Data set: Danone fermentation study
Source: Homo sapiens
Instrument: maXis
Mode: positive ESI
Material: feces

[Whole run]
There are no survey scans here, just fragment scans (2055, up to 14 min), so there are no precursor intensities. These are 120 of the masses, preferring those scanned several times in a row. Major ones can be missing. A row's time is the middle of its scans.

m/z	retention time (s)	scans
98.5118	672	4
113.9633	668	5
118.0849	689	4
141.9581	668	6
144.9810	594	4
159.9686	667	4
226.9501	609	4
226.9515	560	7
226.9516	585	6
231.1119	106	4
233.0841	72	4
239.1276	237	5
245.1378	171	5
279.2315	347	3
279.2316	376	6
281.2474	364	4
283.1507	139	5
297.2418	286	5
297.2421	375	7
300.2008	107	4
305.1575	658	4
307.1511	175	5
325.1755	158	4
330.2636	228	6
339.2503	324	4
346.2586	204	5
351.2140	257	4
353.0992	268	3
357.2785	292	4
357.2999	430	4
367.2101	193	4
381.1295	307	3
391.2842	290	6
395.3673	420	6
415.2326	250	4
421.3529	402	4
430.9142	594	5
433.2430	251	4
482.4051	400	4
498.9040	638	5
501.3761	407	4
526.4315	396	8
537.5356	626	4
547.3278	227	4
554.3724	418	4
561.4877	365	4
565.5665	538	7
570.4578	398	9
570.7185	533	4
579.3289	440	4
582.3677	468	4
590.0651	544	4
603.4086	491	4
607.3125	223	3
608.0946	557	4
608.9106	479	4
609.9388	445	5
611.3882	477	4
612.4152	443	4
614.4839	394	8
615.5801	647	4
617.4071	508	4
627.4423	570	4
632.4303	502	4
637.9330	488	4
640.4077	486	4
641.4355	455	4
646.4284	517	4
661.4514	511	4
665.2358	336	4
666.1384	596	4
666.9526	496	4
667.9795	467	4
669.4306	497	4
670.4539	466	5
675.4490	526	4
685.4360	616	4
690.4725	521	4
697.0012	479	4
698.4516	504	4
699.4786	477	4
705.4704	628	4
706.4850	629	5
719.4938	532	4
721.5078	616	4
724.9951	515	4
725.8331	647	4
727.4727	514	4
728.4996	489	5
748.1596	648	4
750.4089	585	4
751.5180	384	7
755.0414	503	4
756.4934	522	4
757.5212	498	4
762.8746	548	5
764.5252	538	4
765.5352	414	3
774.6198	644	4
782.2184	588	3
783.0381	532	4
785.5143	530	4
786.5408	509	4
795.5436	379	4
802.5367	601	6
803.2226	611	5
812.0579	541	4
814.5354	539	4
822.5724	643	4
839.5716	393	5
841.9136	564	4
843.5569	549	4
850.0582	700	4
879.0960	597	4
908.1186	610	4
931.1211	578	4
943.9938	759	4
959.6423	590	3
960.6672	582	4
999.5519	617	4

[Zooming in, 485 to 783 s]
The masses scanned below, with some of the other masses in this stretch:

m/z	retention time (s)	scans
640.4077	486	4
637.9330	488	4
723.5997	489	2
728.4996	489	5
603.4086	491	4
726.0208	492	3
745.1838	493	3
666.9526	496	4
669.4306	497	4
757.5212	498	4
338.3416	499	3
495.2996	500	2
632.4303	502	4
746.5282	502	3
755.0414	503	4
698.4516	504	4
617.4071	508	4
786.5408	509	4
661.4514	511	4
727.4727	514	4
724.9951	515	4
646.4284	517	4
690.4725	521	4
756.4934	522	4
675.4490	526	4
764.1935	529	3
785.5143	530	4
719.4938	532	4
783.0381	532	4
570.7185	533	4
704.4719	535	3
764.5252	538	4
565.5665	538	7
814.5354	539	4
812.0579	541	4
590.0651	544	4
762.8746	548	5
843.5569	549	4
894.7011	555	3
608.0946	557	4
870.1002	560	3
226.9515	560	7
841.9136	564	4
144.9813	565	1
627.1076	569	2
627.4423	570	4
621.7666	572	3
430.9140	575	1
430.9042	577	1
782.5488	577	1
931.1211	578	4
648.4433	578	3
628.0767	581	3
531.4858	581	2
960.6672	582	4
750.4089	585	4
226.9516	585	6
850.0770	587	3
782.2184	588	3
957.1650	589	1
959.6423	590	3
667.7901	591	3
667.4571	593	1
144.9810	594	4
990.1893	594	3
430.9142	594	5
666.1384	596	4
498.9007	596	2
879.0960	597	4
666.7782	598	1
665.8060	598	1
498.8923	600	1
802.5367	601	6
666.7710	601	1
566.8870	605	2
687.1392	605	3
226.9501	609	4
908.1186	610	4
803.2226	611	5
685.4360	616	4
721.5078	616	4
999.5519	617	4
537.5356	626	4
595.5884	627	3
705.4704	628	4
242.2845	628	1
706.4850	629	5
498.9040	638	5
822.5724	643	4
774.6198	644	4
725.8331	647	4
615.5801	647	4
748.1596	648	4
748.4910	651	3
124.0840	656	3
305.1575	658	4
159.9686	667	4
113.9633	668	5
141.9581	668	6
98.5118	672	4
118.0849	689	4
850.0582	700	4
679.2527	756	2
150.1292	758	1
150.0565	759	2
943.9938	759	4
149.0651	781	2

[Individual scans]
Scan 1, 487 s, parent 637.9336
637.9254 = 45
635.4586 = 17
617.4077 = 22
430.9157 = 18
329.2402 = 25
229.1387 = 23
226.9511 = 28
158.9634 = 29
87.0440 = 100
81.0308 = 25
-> By mass alone: 87.0440 C4H7O2+. No confident formula. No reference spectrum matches.

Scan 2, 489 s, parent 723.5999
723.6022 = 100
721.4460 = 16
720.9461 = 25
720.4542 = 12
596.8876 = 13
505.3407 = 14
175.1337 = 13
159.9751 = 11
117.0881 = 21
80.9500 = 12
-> Tentative composition C44H80N2NaO4+. Another ion of the same compound would help confirm this.

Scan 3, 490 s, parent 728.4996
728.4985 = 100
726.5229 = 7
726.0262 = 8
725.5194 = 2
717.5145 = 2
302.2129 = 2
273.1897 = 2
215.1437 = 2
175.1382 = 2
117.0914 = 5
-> By mass alone: 117.0914 C6H13O2+. No confident formula. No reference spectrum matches.

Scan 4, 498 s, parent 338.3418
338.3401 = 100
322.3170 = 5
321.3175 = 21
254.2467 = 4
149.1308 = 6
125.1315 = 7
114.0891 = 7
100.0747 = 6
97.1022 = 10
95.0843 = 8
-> Ion formula C22H44NO+; adduct and structure open.

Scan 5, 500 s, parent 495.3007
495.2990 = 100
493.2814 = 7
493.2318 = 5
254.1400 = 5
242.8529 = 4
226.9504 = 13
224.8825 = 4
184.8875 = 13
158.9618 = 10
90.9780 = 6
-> Tentative composition C29H45NaO3P+. Another ion of the same compound would help confirm this.

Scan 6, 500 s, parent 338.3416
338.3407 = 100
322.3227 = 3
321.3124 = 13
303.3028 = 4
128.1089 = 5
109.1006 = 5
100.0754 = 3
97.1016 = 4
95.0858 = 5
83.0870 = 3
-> Ion formula C22H44NO+; adduct and structure open.

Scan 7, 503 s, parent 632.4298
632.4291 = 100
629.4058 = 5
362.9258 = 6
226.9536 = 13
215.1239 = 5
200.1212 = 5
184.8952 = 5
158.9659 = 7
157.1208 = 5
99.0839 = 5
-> Tentative composition C33H63NO8P+. This scan alone may not settle the call.

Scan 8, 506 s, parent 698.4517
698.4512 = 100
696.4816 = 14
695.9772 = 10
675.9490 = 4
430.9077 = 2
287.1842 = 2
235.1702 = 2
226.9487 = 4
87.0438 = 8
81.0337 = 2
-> By mass alone: 87.0438 C4H7O2+, 81.0337 C5H5O+. No confident formula. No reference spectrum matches.

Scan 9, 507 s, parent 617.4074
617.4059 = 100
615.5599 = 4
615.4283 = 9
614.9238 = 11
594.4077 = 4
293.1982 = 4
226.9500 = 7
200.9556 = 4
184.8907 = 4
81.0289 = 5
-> Tentative composition C36H57O8+. This scan alone may not settle the call.

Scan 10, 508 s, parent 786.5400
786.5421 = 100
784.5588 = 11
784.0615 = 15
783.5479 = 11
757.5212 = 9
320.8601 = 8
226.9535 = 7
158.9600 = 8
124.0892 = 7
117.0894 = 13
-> Tentative composition C46H77NO7P+. This scan alone may not settle the call.

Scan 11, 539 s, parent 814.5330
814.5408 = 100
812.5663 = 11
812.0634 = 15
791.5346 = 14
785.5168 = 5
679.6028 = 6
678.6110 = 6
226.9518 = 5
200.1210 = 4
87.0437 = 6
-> By mass alone: 87.0437 C4H7O2+. No confident formula. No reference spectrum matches.

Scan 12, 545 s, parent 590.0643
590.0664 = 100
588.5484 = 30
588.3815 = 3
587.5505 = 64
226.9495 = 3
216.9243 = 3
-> Reads as inorganic or metal-containing ion. This scan alone may not settle the call.

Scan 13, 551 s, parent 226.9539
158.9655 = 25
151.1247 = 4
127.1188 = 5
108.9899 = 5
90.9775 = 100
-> Reads as salt cluster ion.

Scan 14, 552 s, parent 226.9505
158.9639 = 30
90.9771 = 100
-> Reads as salt cluster ion.

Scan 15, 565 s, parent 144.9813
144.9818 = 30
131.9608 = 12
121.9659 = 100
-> Reads as inorganic or metal-containing ion.

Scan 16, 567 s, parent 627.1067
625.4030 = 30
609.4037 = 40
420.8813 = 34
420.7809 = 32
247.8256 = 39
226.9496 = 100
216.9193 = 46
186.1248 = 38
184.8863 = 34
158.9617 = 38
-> Reads as inorganic or metal-containing ion.

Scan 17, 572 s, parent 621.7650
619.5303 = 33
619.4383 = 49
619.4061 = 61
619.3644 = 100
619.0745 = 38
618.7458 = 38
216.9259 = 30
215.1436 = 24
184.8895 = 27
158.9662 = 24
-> No confident formula. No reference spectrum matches.

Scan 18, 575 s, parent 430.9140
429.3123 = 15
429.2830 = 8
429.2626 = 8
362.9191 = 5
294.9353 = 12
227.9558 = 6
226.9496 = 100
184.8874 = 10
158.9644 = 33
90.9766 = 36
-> Reads as salt cluster ion.

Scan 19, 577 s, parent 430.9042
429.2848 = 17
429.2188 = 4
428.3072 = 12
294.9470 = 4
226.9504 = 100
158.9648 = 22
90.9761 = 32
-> Reads as inorganic or metal-containing ion.

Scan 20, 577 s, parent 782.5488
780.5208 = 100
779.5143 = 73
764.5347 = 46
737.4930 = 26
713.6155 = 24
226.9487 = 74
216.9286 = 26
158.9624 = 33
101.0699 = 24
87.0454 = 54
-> Neutral losses: C2H7N to 737.4930. By mass alone: 101.0699 C4H9N2O+. No confident formula. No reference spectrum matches.

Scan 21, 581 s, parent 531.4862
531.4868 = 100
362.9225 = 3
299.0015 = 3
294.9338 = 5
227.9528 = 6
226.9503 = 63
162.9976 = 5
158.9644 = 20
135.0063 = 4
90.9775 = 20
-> Ion formula C32H64N2NaO2+; adduct and structure open. Another ion of the same compound would help confirm this.

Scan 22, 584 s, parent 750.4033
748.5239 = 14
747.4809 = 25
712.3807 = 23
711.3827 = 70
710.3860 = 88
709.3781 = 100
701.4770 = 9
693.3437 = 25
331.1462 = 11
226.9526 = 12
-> Formula candidates: C39H60NO13+ 0.17; C37H61NNaO13+ 0.13. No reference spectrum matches.

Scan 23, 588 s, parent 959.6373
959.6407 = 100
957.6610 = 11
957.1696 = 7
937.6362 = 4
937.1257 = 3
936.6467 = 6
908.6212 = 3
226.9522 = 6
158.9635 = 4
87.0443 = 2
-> By mass alone: 87.0443 C4H7O2+. No confident formula. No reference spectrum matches.

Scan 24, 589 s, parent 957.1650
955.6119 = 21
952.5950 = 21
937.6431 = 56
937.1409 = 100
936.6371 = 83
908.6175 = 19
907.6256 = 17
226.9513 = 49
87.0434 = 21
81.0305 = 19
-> By mass alone: 87.0434 C4H7O2+. No confident formula. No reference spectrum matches.

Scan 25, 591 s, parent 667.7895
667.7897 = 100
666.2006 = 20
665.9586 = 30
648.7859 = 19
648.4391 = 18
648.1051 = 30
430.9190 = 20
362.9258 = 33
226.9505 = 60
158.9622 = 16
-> Reads as inorganic or metal-containing ion.

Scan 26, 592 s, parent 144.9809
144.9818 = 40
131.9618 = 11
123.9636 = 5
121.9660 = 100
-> Reads as inorganic or metal-containing ion.

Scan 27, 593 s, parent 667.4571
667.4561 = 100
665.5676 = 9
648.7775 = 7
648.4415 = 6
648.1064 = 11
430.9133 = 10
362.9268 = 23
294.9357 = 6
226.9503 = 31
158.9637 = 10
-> No confident formula. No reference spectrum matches.

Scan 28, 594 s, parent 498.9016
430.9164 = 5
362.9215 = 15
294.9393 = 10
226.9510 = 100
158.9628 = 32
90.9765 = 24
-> Reads as salt cluster ion.

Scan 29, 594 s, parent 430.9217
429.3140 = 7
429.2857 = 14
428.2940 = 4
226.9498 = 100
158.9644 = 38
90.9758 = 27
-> Reads as inorganic or metal-containing ion.

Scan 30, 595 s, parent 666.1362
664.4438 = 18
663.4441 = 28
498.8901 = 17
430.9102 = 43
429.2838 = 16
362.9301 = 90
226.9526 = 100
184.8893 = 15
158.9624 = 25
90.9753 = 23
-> Reads as inorganic or metal-containing ion.

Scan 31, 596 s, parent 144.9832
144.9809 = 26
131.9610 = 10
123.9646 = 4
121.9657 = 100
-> Reads as inorganic or metal-containing ion.

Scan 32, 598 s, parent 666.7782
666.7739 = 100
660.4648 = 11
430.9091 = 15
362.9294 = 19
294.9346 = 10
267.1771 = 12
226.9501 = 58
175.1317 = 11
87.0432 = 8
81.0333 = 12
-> Reads as inorganic or metal-containing ion. This scan alone may not settle the call.

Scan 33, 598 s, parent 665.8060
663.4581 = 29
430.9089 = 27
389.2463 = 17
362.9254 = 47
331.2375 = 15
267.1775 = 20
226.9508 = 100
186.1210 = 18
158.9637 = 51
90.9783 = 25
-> Reads as inorganic or metal-containing ion.

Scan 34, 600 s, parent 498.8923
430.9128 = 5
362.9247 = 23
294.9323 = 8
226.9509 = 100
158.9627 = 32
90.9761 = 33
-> Reads as inorganic or metal-containing ion.

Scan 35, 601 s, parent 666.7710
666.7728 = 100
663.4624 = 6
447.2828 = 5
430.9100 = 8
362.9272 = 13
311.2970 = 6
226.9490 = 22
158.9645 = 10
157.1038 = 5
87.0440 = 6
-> Reads as inorganic or metal-containing ion.

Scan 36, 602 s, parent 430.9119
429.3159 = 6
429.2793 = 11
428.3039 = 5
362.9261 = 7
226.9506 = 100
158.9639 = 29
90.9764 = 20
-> Reads as salt cluster ion.

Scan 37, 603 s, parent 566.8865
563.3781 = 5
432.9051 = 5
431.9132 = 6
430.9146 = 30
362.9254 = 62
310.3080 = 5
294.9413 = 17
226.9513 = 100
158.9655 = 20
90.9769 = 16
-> Reads as salt cluster ion.

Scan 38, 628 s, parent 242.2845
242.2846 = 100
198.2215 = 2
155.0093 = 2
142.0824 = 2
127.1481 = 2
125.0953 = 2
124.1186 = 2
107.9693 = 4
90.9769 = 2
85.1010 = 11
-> Ion formula C16H36N+; adduct and structure open.
Fragment ions:
- 85.1010 C6H13+
- 127.1481 C9H19+
- 198.2215 C13H28N+ loss of C3H8
- 242.2846 C16H36N+ (precursor)

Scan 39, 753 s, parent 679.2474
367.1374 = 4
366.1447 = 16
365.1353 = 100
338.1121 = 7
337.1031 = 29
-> Tentative composition C35H35N8O5S+. This scan alone may not settle the call.
Ranked candidates for C35H34N8O5S [M+H]+:
- [C-]#[N+]C(=Cc1cc2c(s1)-c1ccc(N(C)CCOC(=O)NCc3ccc(COc4nc(N)nc5nc[nH]c45)cc3)cc1C2(C)C)C(=O)OC 0.13
- COC(=O)C(C#N)=Cc1cc2c(s1)-c1ccc(N(C)CCOC(=O)NCc3ccc(COc4nc(N)nc5nc[nH]c45)cc3)cc1C2(C)C 0.07
- other 0.80
Fragment ions:
- 338.1121 C18H16N3O4+

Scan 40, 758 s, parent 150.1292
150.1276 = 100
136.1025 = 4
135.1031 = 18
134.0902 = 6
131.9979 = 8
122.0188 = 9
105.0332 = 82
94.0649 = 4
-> Tentative composition C10H16N+.

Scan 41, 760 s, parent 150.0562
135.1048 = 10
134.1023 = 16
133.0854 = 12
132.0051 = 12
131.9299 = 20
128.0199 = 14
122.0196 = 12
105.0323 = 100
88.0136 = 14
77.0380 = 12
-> By mass alone: 77.0380 C6H5+. No confident formula. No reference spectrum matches.

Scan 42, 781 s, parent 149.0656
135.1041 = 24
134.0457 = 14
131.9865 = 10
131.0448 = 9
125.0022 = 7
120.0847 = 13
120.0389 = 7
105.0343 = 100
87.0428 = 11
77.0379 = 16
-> No confident formula. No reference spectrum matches.

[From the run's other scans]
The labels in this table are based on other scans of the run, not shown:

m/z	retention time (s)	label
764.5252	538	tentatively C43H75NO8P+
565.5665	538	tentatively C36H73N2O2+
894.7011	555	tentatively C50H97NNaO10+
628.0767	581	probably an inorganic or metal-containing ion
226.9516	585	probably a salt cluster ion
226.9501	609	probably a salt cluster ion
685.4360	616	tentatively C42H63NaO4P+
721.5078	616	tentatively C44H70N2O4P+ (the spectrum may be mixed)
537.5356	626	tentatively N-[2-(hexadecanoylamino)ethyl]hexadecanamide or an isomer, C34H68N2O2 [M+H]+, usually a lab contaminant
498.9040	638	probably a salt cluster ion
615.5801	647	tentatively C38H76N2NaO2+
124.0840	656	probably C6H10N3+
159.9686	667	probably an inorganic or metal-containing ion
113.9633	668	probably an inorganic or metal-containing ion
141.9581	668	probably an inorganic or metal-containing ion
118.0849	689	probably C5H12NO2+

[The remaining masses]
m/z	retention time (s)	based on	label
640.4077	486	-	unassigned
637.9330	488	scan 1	unassigned
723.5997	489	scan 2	tentatively C44H80N2NaO4+
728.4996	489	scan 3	unassigned
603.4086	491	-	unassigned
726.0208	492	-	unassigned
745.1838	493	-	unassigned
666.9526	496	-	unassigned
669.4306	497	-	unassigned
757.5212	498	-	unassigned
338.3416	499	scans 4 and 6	probably C22H44NO+
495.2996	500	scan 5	tentatively C29H45NaO3P+
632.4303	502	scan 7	tentatively C33H63NO8P+
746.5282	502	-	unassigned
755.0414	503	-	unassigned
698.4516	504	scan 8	unassigned
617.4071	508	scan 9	tentatively C36H57O8+
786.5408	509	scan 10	tentatively C46H77NO7P+
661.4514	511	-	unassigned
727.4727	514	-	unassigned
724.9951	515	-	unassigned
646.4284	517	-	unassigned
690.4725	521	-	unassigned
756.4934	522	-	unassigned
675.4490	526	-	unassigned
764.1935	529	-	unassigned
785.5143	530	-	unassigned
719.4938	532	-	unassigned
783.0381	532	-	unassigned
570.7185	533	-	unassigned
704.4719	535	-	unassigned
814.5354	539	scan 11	unassigned
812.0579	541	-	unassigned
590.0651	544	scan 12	probably an inorganic or metal-containing ion
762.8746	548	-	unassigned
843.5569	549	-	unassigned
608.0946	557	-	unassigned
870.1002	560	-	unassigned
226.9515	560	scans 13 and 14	probably a salt cluster ion
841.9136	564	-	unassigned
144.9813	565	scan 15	probably an inorganic or metal-containing ion
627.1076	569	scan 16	probably an inorganic or metal-containing ion
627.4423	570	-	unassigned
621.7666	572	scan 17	unassigned
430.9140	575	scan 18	probably a salt cluster ion
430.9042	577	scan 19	probably an inorganic or metal-containing ion
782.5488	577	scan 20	unassigned
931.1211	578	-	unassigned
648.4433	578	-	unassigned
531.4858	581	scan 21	probably C32H64N2NaO2+
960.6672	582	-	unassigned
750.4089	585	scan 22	unassigned
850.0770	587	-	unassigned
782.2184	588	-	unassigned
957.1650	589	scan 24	unassigned
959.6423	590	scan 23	unassigned
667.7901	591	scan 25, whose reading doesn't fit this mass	unassigned
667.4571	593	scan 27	unassigned
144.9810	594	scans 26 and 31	probably an inorganic or metal-containing ion
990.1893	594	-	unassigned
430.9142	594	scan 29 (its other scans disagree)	probably an inorganic or metal-containing ion
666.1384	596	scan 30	probably an inorganic or metal-containing ion
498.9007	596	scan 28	probably a salt cluster ion
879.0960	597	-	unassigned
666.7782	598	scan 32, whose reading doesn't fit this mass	unassigned
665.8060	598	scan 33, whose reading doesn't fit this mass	unassigned
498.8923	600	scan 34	probably an inorganic or metal-containing ion
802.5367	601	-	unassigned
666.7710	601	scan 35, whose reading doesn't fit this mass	unassigned
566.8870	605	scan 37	probably a salt cluster ion
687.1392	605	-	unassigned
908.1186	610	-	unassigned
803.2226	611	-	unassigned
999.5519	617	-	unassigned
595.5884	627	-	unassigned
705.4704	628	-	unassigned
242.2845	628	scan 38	C16H36N+
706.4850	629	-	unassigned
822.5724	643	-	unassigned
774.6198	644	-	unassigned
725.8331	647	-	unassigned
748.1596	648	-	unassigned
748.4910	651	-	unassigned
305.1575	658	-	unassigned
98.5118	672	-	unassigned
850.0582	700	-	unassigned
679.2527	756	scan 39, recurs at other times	tentatively C35H35N8O5S+ (perhaps background, or a peak's tail)
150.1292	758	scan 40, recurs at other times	tentatively C10H16N+ (perhaps background, or a peak's tail)
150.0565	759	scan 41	unassigned
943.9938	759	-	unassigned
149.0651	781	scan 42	unassigned